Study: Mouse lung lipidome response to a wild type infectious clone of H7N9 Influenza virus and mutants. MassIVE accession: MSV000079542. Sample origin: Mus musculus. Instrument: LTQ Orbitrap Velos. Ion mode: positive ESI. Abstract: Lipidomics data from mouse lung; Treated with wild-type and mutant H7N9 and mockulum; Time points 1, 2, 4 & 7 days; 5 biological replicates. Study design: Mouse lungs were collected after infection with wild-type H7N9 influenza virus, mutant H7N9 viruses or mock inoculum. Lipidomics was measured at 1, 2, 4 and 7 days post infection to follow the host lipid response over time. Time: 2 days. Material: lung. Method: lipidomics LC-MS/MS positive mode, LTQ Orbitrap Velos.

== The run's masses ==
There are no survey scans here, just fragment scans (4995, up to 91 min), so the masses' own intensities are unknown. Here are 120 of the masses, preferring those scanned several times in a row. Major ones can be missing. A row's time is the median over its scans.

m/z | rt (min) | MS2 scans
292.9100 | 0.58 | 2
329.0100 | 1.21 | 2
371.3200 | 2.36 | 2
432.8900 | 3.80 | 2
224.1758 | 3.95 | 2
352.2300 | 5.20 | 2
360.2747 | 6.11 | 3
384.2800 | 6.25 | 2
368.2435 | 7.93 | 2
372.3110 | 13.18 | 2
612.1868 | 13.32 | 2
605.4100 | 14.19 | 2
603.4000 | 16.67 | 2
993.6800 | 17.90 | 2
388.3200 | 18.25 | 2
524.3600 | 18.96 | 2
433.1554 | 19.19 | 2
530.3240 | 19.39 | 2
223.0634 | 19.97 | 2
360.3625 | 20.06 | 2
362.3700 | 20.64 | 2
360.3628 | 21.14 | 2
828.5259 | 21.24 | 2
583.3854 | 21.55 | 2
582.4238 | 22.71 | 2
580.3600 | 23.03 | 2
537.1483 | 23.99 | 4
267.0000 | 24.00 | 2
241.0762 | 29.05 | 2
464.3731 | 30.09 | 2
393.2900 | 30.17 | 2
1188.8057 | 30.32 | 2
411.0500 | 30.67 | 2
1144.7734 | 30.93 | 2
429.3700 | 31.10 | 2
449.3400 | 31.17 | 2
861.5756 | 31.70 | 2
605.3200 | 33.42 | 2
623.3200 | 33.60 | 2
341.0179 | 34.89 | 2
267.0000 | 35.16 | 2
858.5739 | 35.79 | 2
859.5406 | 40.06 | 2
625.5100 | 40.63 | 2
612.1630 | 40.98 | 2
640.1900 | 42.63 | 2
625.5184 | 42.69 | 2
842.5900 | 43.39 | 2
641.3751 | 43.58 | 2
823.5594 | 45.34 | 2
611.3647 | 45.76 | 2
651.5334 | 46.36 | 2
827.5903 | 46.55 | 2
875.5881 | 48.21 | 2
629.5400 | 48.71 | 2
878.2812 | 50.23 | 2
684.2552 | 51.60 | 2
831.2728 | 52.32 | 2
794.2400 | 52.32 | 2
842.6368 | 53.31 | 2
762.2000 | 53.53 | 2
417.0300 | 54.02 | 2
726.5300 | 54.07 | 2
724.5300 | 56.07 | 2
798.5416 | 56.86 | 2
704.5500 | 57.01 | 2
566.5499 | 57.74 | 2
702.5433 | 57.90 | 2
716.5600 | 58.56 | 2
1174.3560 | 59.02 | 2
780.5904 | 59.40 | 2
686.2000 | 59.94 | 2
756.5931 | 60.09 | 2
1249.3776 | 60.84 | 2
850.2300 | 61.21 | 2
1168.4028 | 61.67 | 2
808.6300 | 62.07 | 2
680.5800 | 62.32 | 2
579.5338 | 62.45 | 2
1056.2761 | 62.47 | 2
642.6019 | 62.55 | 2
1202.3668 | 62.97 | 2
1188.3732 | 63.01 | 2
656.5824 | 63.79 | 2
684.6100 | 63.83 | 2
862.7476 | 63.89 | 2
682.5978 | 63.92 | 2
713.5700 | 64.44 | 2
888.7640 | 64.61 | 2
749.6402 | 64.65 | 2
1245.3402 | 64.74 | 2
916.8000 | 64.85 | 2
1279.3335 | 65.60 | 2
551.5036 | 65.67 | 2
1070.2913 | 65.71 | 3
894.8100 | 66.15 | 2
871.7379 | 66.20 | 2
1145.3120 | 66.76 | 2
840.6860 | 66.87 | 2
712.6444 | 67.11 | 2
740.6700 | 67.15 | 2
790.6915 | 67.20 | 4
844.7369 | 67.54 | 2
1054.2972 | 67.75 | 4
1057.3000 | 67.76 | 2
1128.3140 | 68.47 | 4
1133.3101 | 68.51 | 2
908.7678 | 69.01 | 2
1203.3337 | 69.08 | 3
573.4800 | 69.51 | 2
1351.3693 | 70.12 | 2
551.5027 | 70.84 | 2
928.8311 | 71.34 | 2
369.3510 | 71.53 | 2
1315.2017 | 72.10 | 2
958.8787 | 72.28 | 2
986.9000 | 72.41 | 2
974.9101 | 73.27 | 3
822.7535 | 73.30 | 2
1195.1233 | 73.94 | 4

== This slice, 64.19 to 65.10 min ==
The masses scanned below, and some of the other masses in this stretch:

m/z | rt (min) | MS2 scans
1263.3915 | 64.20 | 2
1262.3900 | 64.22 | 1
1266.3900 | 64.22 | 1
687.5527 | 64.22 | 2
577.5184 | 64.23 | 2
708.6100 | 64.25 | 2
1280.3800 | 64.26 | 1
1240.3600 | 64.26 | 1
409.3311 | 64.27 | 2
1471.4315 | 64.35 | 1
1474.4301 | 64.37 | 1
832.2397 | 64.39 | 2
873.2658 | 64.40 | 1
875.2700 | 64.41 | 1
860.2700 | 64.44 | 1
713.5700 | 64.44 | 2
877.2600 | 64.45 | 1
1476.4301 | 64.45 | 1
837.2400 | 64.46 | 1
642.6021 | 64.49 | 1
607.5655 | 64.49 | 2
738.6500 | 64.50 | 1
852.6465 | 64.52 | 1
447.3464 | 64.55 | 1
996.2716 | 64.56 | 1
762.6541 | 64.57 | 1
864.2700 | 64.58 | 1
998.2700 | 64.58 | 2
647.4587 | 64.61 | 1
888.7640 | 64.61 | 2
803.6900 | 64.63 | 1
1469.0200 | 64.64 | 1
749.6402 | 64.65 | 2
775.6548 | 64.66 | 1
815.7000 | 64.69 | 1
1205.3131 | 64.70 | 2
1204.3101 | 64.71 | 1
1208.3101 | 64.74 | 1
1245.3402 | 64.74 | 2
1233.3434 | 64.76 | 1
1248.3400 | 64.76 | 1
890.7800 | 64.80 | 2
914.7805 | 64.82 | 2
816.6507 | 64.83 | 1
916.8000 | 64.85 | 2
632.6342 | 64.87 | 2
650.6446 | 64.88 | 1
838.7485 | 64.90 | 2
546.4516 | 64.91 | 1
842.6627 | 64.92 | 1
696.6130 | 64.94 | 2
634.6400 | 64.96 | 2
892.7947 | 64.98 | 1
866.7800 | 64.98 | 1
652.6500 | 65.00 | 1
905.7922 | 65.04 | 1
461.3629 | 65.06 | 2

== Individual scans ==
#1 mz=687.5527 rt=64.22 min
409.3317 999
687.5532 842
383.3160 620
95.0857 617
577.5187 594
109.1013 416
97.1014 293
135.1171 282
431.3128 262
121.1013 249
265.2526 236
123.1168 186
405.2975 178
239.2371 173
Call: Ion C41H76NaO6+, likely [M+Na]+ of C41H76O6; structure open. Likely class: Glycerolipids.
Assigned peaks: 95.0857 C7H11+; 97.1014 C7H13+; 109.1013 C8H13+; 121.1013 C9H13+; 123.1168 C9H15+; 135.1171 C10H15+; 239.2371 C16H31O+; 265.2526 C18H33O+; 383.3160 C23H43O4+; 405.2975 C23H42NaO4+; 409.3317 C25H45O4+; 431.3128 C25H44NaO4+; 687.5532 precursor

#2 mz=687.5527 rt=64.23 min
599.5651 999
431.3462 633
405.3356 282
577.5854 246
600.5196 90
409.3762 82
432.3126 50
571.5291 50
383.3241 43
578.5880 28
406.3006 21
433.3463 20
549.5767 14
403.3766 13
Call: Ion formula C41H76NaO6+; adduct and structure open. This scan alone may not settle the call.

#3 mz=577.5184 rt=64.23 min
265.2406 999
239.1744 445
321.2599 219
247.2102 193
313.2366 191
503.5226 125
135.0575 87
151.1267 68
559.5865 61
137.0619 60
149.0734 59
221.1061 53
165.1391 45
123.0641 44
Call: Ion formula C37H69O4+; adduct and structure open. This scan alone may not settle the call.

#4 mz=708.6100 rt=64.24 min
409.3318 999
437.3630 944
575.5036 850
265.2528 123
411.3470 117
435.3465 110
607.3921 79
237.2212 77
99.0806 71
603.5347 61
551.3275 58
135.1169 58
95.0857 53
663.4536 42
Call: Level 3: TG 40:2 | C43H78O6 | [M+NH4]+. Sum composition; the individual chains are not resolved.
Assigned peaks: 95.0857 C7H11+; 99.0806 C6H11O+; 135.1169 C10H15+; 237.2212 C16H29O+; 265.2528 C18H33O+; 409.3318 C25H45O4+; 411.3470 C25H47O4+; 435.3465 C27H47O4+; 437.3630 C27H49O4+; 575.5036 C37H67O4+ (loss of C6H15NO2); 603.5347 C39H71O4+ (loss of C4H11NO2)

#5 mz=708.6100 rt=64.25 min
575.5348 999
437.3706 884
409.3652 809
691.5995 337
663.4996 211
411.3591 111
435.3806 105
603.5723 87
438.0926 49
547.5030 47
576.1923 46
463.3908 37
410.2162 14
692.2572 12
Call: Ion formula C43H82NO6+; adduct and structure open. This scan alone may not settle the call.

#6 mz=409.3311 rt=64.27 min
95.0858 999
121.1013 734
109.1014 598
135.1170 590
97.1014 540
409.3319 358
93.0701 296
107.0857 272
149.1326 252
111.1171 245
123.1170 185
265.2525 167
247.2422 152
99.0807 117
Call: Ion formula C25H45O4+; adduct and structure open. May be an in-source fragment.
Assigned peaks: 93.0701 C7H9+; 95.0858 C7H11+; 97.1014 C7H13+; 99.0807 C6H11O+; 107.0857 C8H11+; 109.1014 C8H13+; 111.1171 C8H15+; 121.1013 C9H13+; 123.1170 C9H15+; 135.1170 C10H15+; 149.1326 C11H17+; 247.2422 C18H31+ (loss of C7H14O4); 265.2525 C18H33O+ (loss of C7H12O3); 409.3319 precursor

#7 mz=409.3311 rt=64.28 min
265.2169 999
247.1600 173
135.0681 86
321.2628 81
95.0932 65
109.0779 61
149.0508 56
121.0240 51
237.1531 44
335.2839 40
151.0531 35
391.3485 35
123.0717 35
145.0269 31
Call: Tentative composition C25H45O4+.
Assigned peaks: 265.2169 C17H29O2+ (loss of C8H16O2)

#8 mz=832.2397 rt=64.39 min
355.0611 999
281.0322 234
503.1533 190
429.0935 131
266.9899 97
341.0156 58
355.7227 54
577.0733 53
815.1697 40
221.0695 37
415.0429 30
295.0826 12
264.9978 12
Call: Likely siloxane background ion. This scan alone may not settle the call.

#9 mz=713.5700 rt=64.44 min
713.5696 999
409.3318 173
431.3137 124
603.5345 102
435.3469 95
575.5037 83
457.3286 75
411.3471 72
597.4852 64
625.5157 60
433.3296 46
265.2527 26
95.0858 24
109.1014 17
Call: Tentative composition C43H78NaO6+.
Assigned peaks: 95.0858 C7H11+; 109.1014 C8H13+; 265.2527 C18H33O+; 409.3318 C25H45O4+; 411.3471 C25H47O4+; 431.3137 C25H44NaO4+; 433.3296 C25H46NaO4+; 457.3286 C27H46NaO4+; 597.4852 C37H66NaO4+ (loss of C6H12O2); 625.5157 C39H70NaO4+ (loss of C4H8O2); 713.5696 precursor

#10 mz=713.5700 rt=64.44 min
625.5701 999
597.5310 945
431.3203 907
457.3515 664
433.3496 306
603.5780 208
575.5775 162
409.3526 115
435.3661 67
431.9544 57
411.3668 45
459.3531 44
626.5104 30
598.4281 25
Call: Ion formula C43H78NaO6+; adduct and structure open. This scan alone may not settle the call.

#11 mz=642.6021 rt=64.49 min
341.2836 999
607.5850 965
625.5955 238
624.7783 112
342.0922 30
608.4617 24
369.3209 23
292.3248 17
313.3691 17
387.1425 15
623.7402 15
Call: Ion formula C39H80NO5+; adduct and structure open. This scan alone may not settle the call.

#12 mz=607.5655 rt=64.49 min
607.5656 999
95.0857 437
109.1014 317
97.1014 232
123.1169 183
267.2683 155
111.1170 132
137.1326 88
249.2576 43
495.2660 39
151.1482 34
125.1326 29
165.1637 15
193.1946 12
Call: Ion formula C39H75O4+; adduct and structure open. Likely class: Glycerolipids.
Assigned peaks: 95.0857 C7H11+; 97.1014 C7H13+; 109.1014 C8H13+; 111.1170 C8H15+; 123.1169 C9H15+; 125.1326 C9H17+; 137.1326 C10H17+; 151.1482 C11H19+; 249.2576 C18H33+; 267.2683 C18H35O+; 607.5656 precursor

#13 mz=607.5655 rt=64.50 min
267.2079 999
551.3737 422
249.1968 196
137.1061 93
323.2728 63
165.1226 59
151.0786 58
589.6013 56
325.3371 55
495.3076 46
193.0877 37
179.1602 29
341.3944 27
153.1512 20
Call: Ion formula C39H75O4+; adduct and structure open. This scan alone may not settle the call.

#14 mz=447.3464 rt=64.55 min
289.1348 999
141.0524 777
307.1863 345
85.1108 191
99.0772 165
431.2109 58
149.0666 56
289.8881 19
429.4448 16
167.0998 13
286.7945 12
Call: Tentative composition C28H47O4+. This scan alone may not settle the call. Much of the strong signal is not assigned to this ion.

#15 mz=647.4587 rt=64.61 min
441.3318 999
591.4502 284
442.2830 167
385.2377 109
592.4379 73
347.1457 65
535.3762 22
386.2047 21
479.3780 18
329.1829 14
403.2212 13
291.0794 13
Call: Ion formula C42H64O3P+; adduct and structure open. This scan alone may not settle the call.

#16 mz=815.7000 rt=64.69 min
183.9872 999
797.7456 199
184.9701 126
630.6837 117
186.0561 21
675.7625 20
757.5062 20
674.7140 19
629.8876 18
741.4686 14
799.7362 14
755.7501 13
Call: Tentative composition C47H96N2O6P+. Another ion of the same compound would help confirm this.

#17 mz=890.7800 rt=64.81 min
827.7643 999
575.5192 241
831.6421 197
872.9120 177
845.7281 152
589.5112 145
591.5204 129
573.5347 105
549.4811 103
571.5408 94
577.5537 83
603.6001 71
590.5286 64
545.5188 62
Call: Tentative composition C55H104NO7+. This scan alone may not settle the call.

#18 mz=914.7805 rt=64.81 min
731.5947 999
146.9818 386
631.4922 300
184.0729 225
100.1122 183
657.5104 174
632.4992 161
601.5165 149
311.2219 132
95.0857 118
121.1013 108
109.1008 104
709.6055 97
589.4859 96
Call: Tentative composition C57H104NO7+.

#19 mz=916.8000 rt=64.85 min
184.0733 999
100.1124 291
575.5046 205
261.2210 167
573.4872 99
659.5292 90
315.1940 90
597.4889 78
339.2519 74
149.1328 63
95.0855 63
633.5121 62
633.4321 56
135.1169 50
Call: Low-mass fragments fit 149.1328 C11H17+, 100.1124 C6H14N+, 95.0855 C7H11+. No confident formula. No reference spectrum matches.

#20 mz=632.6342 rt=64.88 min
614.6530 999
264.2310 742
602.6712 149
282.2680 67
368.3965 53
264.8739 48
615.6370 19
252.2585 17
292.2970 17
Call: Ion formula C42H82NO2+; adduct and structure open. This scan alone may not settle the call. Much of the strong signal is not assigned to this ion.

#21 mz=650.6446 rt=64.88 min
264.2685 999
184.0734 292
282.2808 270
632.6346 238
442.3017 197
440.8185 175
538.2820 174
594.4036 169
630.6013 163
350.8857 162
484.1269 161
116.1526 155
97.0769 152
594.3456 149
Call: The fragments point to ceramide: Cer 18:1;O2/24:0, C42H83NO3, [M+H]+.
Assigned peaks: 264.2685 C18H34N+; 282.2808 C18H36NO+; 632.6346 C42H82NO2+ (loss of H2O)

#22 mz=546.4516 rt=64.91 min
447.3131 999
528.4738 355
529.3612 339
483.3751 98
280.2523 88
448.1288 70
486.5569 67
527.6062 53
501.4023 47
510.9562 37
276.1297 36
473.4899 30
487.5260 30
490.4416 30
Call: Tentative composition C34H60NO4+. This scan alone may not settle the call. Much of the strong signal is not assigned to this ion.

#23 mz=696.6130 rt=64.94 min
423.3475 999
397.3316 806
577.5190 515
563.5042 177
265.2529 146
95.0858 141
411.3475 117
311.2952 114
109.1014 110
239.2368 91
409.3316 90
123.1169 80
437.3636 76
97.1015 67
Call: Level 3: TG 39:1 | C42H78O6 | [M+NH4]+. Sum composition; the individual chains are not resolved.
Assigned peaks: 95.0858 C7H11+; 97.1015 C7H13+; 109.1014 C8H13+; 123.1169 C9H15+; 239.2368 C16H31O+; 265.2529 C18H33O+; 311.2952 C20H39O2+; 397.3316 C24H45O4+; 409.3316 C25H45O4+; 411.3475 C25H47O4+; 423.3475 C26H47O4+; 437.3636 C27H49O4+; 563.5042 C36H67O4+ (loss of C6H15NO2); 577.5190 C37H69O4+ (loss of C5H13NO2)

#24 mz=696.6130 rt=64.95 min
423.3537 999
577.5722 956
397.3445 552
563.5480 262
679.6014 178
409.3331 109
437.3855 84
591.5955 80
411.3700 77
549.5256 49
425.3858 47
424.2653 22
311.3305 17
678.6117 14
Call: Ion formula C42H82NO6+; adduct and structure open. This scan alone may not settle the call.

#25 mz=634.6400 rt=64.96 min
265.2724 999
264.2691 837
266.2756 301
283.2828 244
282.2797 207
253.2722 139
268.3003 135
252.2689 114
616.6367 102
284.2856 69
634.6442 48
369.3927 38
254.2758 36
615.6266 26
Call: Tentative composition C42H82NO2+. The selected precursor is its M+2 isotope peak.

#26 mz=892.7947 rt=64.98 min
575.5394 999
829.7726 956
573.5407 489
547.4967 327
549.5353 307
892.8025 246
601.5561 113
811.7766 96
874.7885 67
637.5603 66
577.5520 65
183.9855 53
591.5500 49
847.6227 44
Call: Tentative composition C55H106NO7+.
Assigned peaks: 547.4967 C35H65NO3+•; 575.5394 C38H71O3+; 601.5561 C40H73O3+; 811.7766 C51H103O6+ (loss of C4H3NO); 874.7885 C55H104NO6+ (loss of H2O); 892.8025 precursor

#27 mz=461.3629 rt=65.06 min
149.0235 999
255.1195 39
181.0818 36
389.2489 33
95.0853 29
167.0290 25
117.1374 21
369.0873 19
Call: Ion C29H49O4+, likely [M+H]+ of C29H48O4; structure open. Likely class: Benzene and substituted derivatives.
Assigned peaks: 149.0235 C8H5O3+
Possible structures for C29H48O4 [M+H]+ (probability): 1-O-decyl 2-O-undecyl benzene-1,2-dicarboxylate, CCCCCCCCCCCOC(=O)c1ccccc1C(=O)OCCCCCCCCCC 0.23; 2-henicosoxycarbonylbenzoic acid, CCCCCCCCCCCCCCCCCCCCCOC(=O)c1ccccc1C(=O)O 0.11; other 0.66

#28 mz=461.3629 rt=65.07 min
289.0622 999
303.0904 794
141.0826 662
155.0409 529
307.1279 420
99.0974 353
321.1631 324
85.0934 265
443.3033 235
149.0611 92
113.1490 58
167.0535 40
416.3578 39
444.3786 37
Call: Ion formula C29H49O4+; adduct and structure open. This scan alone may not settle the call. Much of the strong signal is not assigned to this ion.

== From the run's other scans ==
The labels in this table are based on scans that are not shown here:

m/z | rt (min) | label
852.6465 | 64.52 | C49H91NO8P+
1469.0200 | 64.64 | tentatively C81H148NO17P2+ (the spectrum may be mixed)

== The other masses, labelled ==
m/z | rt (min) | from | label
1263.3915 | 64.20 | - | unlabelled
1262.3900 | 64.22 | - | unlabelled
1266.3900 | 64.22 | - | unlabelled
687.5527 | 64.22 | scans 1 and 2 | probably C41H76O6 [M+Na]+
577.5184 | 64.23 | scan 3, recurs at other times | probably C37H69O4+ (perhaps background, or a peak's tail)
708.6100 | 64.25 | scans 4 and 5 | TG 40:2, C43H78O6 [M+NH4]+
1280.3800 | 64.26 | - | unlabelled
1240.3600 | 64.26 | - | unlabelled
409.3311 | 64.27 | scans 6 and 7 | C25H45O4+
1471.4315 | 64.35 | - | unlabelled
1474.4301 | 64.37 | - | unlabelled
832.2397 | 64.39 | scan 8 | probably a siloxane background ion
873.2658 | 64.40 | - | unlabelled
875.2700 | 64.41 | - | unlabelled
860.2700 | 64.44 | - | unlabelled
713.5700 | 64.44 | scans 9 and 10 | tentatively C43H78NaO6+
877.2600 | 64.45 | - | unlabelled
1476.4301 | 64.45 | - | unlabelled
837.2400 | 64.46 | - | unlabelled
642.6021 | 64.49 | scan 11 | probably C39H80NO5+
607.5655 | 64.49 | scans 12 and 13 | C39H75O4+
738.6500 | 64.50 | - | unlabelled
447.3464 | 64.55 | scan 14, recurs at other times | tentatively C28H47O4+ (the spectrum may be mixed) (perhaps background, or a peak's tail)
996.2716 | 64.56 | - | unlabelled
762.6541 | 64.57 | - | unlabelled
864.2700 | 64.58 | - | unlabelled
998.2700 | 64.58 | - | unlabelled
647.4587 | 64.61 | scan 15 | probably C42H64O3P+
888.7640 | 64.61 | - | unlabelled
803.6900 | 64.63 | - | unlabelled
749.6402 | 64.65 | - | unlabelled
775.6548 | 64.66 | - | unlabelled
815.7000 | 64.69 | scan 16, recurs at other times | tentatively C47H96N2O6P+ (perhaps background, or a peak's tail)
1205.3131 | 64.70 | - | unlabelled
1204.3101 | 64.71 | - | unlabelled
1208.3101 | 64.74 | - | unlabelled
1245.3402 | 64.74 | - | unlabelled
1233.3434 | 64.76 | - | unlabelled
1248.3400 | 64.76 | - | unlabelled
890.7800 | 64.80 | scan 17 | tentatively C55H104NO7+
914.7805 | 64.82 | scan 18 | tentatively C57H104NO7+
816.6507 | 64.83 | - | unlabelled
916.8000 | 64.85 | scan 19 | unlabelled
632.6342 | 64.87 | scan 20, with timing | probably [M+H-H2O]+ of the molecule that gives 650.6446 (Cer 18:1;O2/24:0)
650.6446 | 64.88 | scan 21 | Cer 18:1;O2/24:0, C42H83NO3 [M+H]+
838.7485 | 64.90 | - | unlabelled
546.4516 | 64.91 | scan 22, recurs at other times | tentatively C34H60NO4+ (the spectrum may be mixed) (perhaps background, or a peak's tail)
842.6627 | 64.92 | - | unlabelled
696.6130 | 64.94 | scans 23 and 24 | TG 39:1, C42H78O6 [M+NH4]+
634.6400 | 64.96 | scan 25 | perhaps an isotope peak of C42H82NO2+
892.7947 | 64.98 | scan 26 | tentatively C55H106NO7+
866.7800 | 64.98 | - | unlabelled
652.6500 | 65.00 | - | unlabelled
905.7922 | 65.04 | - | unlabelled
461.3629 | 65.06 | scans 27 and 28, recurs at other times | probably C29H48O4 [M+H]+ (perhaps background, or a peak's tail)

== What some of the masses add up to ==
- At 64.88 min, 2 masses probably come from one molecule, Cer 18:1;O2/24:0 (C42H83NO3): 650.6446 [M+H]+ and 632.6342 [M+H-H2O]+.